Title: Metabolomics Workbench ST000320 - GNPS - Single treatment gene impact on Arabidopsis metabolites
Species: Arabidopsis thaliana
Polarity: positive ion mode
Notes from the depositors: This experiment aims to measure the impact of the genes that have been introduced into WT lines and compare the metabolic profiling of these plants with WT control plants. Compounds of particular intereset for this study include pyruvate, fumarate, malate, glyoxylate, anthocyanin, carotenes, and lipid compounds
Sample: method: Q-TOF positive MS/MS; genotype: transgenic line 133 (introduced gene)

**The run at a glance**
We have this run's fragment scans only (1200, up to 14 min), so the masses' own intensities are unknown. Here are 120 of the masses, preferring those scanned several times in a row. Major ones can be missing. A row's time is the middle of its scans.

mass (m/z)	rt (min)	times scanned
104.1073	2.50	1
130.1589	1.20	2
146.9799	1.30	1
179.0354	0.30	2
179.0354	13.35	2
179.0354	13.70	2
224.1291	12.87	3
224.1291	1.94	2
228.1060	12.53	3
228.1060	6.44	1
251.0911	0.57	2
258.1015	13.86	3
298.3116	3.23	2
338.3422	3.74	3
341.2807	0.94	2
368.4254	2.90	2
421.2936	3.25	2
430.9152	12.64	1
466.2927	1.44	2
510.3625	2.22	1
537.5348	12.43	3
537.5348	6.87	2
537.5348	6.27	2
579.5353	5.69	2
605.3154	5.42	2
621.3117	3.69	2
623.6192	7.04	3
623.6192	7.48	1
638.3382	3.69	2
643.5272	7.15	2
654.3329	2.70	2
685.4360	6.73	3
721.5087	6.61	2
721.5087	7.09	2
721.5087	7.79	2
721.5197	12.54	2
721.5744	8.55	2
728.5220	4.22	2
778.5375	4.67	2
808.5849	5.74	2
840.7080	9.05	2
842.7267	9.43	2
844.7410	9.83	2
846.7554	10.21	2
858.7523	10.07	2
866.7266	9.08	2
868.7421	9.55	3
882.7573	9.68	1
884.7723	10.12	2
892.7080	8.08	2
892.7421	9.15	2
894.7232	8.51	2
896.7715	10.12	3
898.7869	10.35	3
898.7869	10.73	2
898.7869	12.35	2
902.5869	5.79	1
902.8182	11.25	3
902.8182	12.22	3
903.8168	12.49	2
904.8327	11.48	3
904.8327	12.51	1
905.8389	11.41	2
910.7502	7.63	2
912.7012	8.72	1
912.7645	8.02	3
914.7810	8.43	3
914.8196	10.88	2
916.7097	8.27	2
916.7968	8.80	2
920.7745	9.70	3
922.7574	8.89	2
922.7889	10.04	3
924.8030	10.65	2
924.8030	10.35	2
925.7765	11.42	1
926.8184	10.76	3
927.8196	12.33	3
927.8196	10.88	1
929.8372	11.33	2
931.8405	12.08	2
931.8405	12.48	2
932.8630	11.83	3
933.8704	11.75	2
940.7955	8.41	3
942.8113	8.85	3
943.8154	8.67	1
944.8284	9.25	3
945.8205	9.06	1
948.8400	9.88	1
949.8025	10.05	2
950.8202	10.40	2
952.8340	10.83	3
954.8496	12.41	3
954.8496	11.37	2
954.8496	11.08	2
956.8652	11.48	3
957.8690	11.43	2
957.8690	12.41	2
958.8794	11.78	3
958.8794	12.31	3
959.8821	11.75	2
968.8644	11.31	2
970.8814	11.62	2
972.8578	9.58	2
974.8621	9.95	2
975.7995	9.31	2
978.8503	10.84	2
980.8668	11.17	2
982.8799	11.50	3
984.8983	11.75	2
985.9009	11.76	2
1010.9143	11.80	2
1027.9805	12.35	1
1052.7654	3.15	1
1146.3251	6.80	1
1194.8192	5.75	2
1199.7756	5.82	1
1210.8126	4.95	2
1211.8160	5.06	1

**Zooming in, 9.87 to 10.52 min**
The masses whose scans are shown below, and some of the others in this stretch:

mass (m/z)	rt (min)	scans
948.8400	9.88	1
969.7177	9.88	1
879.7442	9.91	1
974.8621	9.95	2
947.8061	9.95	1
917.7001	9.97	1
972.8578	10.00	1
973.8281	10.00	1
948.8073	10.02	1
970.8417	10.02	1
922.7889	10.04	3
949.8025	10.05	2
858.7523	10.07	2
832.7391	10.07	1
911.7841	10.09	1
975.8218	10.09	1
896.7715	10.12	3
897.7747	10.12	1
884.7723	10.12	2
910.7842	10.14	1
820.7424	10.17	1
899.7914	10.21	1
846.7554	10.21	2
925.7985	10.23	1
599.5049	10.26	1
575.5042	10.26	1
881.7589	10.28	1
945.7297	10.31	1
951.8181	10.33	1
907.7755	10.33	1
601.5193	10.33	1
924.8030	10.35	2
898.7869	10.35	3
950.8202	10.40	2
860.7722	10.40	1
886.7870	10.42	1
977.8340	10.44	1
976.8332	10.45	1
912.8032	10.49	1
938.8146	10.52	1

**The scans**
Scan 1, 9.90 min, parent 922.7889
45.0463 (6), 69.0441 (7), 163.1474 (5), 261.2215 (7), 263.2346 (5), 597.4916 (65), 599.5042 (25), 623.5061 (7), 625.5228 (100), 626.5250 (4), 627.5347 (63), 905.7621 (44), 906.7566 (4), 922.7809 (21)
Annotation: Level 3: TG 56:7 | C59H100O6 | [M+NH4]+. Only the total of carbons and double bonds is known.
Peaks:
  163.1474: C12H19+
  261.2215: C18H29O+
  599.5042: C39H67O4+
  627.5347: C41H71O4+
  906.7566: C58H100NO6+
  922.7809: precursor

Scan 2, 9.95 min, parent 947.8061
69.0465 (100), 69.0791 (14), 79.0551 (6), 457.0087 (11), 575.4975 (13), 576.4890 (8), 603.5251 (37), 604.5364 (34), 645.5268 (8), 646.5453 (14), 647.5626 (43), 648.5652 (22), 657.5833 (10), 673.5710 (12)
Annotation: Tentative composition C60H108NaO6+.

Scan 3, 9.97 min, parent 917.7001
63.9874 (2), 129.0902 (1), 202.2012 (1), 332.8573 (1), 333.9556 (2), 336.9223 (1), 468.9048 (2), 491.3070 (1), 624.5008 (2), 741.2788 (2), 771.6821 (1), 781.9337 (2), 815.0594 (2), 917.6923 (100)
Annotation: Ion formula C57H98KO6+; adduct and structure open. This ion alone may not settle the call.

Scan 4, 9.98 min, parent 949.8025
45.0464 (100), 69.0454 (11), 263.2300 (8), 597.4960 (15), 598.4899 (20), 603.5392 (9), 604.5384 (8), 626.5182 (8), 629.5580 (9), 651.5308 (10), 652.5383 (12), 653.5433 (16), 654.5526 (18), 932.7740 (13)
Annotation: Tentative composition C61H106NO6+. What was isolated is the M+1 isotope of that ion.

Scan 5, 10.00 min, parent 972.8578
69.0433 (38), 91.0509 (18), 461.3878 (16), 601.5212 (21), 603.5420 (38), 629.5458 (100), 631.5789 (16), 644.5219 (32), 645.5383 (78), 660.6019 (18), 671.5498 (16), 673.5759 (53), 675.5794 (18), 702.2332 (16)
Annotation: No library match. Formula: undetermined.

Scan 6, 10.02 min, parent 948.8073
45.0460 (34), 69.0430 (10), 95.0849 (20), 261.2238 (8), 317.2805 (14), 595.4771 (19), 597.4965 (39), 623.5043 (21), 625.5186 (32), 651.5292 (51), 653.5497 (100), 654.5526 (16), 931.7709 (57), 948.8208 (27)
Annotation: Ion formula C61H106NO6+; adduct and structure open. (p = 0.95). Likely class: Glycerolipids. This scan alone may not settle the call.
Peaks:
  95.0849: C7H11+
  595.4771: C35H65NO6+•
  623.5043: C41H67O4+
  625.5186: C41H69O4+
  653.5497: C43H73O4+
  931.7709: C61H103O6+

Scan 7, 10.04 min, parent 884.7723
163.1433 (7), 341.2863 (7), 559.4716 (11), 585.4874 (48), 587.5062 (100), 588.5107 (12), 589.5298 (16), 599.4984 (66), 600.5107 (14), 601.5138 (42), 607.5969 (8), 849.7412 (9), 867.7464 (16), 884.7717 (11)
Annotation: triacylglycerol; TG 53:5; C56H98O6; [M+NH4]+.
Peaks:
  559.4716: C36H63O4+
  585.4874: C38H65O4+
  600.5107: C39H68O4+•
  884.7717: precursor

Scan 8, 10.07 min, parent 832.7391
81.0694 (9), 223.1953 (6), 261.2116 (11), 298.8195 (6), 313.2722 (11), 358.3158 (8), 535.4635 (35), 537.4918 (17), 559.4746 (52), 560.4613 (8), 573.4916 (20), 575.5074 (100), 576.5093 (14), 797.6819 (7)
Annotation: Ion formula C52H98NO6+; adduct and structure open.

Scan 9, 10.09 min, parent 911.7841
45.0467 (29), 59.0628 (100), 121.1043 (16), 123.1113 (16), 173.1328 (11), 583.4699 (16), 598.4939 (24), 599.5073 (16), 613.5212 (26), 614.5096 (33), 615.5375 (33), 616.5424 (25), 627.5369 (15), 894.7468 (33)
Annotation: Tentative composition C57H103N2O6+. This ion alone may not settle the call.

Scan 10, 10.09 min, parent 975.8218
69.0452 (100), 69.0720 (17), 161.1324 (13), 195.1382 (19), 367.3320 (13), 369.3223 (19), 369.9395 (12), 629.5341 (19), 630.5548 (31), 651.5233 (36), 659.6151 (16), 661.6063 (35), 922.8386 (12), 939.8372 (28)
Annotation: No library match. Formula: undetermined. By mass alone: 161.1324 C12H17+, 69.0452 C3H5N2+.

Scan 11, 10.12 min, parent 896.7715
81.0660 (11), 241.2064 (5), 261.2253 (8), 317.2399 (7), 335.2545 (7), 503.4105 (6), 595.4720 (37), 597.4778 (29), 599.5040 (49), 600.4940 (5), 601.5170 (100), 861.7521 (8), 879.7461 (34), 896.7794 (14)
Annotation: Level 3: TG 54:6 | C57H98O6 | [M+NH4]+. Sum composition; the individual chains are not resolved.
Peaks:
  503.4105: C32H55O4+
  595.4720: C39H63O4+
  599.5040: C39H67O4+
  601.5170: C39H69O4+

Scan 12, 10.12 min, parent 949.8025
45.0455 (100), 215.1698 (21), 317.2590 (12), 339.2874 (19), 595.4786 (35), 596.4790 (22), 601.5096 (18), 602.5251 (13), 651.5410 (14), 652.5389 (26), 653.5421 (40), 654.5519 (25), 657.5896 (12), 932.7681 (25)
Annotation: Tentative composition C61H106NO6+. What was isolated is the M+1 isotope of that ion.

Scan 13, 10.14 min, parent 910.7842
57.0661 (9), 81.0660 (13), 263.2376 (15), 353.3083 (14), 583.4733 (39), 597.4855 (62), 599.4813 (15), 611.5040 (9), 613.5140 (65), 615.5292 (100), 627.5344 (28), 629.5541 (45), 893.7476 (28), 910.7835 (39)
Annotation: Ion formula C58H104NO6+; adduct and structure open.

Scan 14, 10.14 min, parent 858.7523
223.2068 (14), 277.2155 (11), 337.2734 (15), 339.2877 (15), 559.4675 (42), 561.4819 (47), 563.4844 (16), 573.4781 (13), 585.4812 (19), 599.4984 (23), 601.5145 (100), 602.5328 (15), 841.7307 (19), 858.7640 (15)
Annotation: Lipid: TG 51:4 (C54H96O6, [M+NH4]+).
Peaks:
  277.2155: C18H29O2+
  337.2734: C21H37O3+
  339.2877: C21H39O3+
  602.5328: C35H72NO6+

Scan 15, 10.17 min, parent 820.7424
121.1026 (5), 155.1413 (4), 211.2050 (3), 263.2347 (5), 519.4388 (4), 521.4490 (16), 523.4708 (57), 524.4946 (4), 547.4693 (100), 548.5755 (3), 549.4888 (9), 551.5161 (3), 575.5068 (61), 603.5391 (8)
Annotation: triacylglycerol; TG 48:2; C51H94O6; [M+NH4]+.
Peaks:
  523.4708: C33H63O4+
  547.4693: C35H63O4+
  549.4888: C35H65O4+

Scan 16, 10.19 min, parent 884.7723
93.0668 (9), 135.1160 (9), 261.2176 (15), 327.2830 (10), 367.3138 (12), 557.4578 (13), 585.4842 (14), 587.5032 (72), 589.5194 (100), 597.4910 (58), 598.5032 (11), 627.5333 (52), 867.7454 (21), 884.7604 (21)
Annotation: Level 3: TG 53:5 | C56H98O6 | [M+NH4]+.
Peaks:
  135.1160: C10H15+
  557.4578: C36H61O4+
  585.4842: C38H65O4+
  587.5032: C38H67O4+
  589.5194: C38H69O4+
  598.5032: C35H68NO6+
  627.5333: C41H71O4+
  867.7454: C56H99O6+
  884.7604: precursor

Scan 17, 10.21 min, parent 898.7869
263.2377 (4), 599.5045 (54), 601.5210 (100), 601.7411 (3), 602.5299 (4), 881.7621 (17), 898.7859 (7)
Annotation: Level 3: TG 54:5 | C57H100O6 | [M+NH4]+.
Peaks:
  599.5045: C39H67O4+
  898.7859: precursor

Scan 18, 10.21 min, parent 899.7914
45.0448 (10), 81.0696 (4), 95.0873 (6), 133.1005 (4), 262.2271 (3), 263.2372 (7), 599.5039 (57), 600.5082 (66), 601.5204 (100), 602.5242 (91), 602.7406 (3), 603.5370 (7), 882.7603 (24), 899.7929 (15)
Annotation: Tentative composition C57H104NO6+.

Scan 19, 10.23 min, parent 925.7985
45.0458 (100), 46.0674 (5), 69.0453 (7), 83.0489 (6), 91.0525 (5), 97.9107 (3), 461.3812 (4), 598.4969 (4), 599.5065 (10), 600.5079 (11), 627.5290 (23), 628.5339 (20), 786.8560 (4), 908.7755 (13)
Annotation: Ion formula C58H105N2O6+; adduct and structure open. This ion alone may not settle the call.

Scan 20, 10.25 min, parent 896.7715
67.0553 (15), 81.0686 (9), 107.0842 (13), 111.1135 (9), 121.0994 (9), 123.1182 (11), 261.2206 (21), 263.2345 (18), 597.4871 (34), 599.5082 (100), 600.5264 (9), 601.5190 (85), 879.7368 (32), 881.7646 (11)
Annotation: Ion formula C57H102NO6+; adduct and structure open. (p = 1.00). Likely class: Glycerolipids.
Peaks:
  261.2206: C18H29O+
  597.4871: C39H65O4+
  601.5190: C39H69O4+

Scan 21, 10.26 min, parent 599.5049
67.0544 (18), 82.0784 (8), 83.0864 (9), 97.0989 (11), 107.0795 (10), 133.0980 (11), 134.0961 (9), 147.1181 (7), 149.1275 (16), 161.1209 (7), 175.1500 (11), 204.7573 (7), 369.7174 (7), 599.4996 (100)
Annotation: Tentative composition C39H67O4+.

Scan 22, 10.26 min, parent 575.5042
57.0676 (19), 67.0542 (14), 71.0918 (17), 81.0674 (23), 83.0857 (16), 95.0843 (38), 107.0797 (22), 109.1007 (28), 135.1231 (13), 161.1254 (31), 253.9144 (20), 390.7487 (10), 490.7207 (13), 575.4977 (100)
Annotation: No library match. Formula: undetermined. By mass alone: 109.1007 C8H13+, 83.0857 C6H11+, 67.0542 C5H7+.

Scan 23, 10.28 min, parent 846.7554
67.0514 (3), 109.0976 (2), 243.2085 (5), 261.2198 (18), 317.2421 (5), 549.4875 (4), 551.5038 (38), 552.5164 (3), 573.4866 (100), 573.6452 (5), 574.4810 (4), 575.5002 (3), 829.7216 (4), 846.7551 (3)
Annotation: triacylglycerol; TG 50:3; C53H96O6; [M+NH4]+.
Peaks:
  261.2198: C18H29O+
  549.4875: C35H65O4+
  551.5038: C35H67O4+
  573.4866: C37H65O4+
  574.4810: C36H64NO4+
  846.7551: precursor

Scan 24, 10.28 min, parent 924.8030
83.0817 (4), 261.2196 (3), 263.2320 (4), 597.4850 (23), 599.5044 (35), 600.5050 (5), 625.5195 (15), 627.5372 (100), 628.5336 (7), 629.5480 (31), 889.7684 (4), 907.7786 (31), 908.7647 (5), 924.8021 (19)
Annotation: Lipid: TG 56:6 (C59H102O6, [M+NH4]+).
Peaks:
  597.4850: C39H65O4+
  599.5044: C39H67O4+
  625.5195: C41H69O4+
  629.5480: C41H73O4+
  908.7647: C58H102NO6+
  924.8021: precursor

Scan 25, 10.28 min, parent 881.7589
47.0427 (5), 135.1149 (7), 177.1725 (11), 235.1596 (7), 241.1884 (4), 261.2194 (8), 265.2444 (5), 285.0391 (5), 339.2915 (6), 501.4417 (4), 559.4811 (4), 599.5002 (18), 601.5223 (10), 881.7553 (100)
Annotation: Elutes with scan 17, and the two masses fit one molecule, C57H100O6, as [M+NH4]+ there and [M+H]+ here. So this ion is probably C57H101O6+.

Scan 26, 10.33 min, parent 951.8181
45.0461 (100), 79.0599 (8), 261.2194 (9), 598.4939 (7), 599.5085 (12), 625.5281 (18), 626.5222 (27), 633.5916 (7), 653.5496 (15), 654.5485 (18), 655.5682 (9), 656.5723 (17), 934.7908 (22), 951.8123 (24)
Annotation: Tentative composition C61H108NO6+. What was isolated is the M+1 isotope of that ion.

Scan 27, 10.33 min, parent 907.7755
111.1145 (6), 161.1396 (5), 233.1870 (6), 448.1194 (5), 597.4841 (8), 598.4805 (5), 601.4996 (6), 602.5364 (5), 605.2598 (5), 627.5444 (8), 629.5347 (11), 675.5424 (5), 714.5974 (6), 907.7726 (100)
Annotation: Elutes with scan 24, and the two masses fit one molecule, C59H102O6, as [M+NH4]+ there and [M+H]+ here. That would make the ion C59H103O6+.

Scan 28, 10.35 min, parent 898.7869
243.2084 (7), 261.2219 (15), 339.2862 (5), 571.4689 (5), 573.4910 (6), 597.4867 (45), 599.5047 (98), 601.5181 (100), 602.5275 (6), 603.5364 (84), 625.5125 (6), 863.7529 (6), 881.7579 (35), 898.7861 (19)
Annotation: Lipid: TG 54:5 (C57H100O6, [M+NH4]+).
Peaks:
  261.2219: C18H29O+
  571.4689: C37H63O4+
  597.4867: C39H65O4+
  599.5047: C39H67O4+
  601.5181: C39H69O4+
  881.7579: C57H101O6+
  898.7861: precursor

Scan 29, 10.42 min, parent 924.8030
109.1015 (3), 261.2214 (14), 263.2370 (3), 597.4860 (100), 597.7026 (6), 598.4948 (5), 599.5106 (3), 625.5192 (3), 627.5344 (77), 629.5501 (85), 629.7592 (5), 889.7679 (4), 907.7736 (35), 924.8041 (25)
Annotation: Level 3: TG 56:6 | C59H102O6 | [M+NH4]+. Sum composition; the individual chains are not resolved.
Peaks:
  261.2214: C18H29O+
  597.4860: C39H65O4+
  627.5344: C41H71O4+
  629.5501: C41H73O4+
  907.7736: C59H103O6+
  924.8041: precursor

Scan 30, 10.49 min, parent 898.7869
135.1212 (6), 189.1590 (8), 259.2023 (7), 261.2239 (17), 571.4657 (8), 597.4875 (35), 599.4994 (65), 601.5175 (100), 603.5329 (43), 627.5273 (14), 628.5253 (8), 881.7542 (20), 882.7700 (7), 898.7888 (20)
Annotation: [M+NH4]+ of TG 54:5, C57H100O6 (rule-based lipid annotation).
Peaks:
  597.4875: C39H65O4+
  599.4994: C39H67O4+
  601.5175: C39H69O4+
  603.5329: C39H71O4+
  881.7542: C57H101O6+
  898.7888: precursor

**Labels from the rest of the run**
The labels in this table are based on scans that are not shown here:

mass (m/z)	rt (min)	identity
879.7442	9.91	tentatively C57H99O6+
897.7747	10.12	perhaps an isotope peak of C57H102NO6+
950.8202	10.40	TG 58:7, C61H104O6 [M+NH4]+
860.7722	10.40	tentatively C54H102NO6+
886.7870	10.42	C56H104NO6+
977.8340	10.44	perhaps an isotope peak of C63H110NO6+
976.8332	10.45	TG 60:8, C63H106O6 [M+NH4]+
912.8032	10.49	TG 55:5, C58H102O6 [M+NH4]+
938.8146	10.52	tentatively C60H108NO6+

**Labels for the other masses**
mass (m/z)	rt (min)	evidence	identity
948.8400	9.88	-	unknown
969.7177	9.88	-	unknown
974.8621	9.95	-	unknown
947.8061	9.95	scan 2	tentatively C60H108NaO6+
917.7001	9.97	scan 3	probably C57H98KO6+
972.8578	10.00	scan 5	unknown
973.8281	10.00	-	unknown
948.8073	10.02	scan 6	probably C61H106NO6+
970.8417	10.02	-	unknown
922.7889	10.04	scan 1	TG 56:7, C59H100O6 [M+NH4]+
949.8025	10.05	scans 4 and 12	perhaps an isotope peak of C61H106NO6+
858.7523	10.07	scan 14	TG 51:4, C54H96O6 [M+NH4]+
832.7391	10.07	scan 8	probably C52H98NO6+
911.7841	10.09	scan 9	tentatively C57H103N2O6+
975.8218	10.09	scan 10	unknown
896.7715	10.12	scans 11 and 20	TG 54:6, C57H98O6 [M+NH4]+
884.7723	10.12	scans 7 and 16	TG 53:5, C56H98O6 [M+NH4]+
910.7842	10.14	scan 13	probably C58H104NO6+
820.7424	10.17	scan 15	TG 48:2, C51H94O6 [M+NH4]+
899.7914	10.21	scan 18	perhaps an isotope peak of C57H104NO6+
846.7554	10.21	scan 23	TG 50:3, C53H96O6 [M+NH4]+
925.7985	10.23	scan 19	probably C58H105N2O6+
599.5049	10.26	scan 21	tentatively C39H67O4+
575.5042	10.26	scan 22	unknown
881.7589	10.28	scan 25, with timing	probably [M+H]+ of the molecule that gives 898.7869 (TG 54:5)
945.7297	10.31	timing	probably [M+K]+ of the molecule that gives 924.8030 (TG 56:6)
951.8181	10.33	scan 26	perhaps an isotope peak of C61H108NO6+
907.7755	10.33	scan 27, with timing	probably [M+H]+ of the molecule that gives 924.8030 (TG 56:6)
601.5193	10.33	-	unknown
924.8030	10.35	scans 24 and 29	TG 56:6, C59H102O6 [M+NH4]+
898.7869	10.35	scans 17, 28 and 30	TG 54:5, C57H100O6 [M+NH4]+

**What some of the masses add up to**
- At 10.35 min, 3 masses probably come from one molecule, TG 56:6 (C59H102O6): 924.8030 [M+NH4]+, 907.7755 [M+H]+ and 945.7297 [M+K]+.
- At 10.35 min, 2 masses probably come from one molecule, TG 54:5 (C57H100O6): 898.7869 [M+NH4]+ and 881.7589 [M+H]+.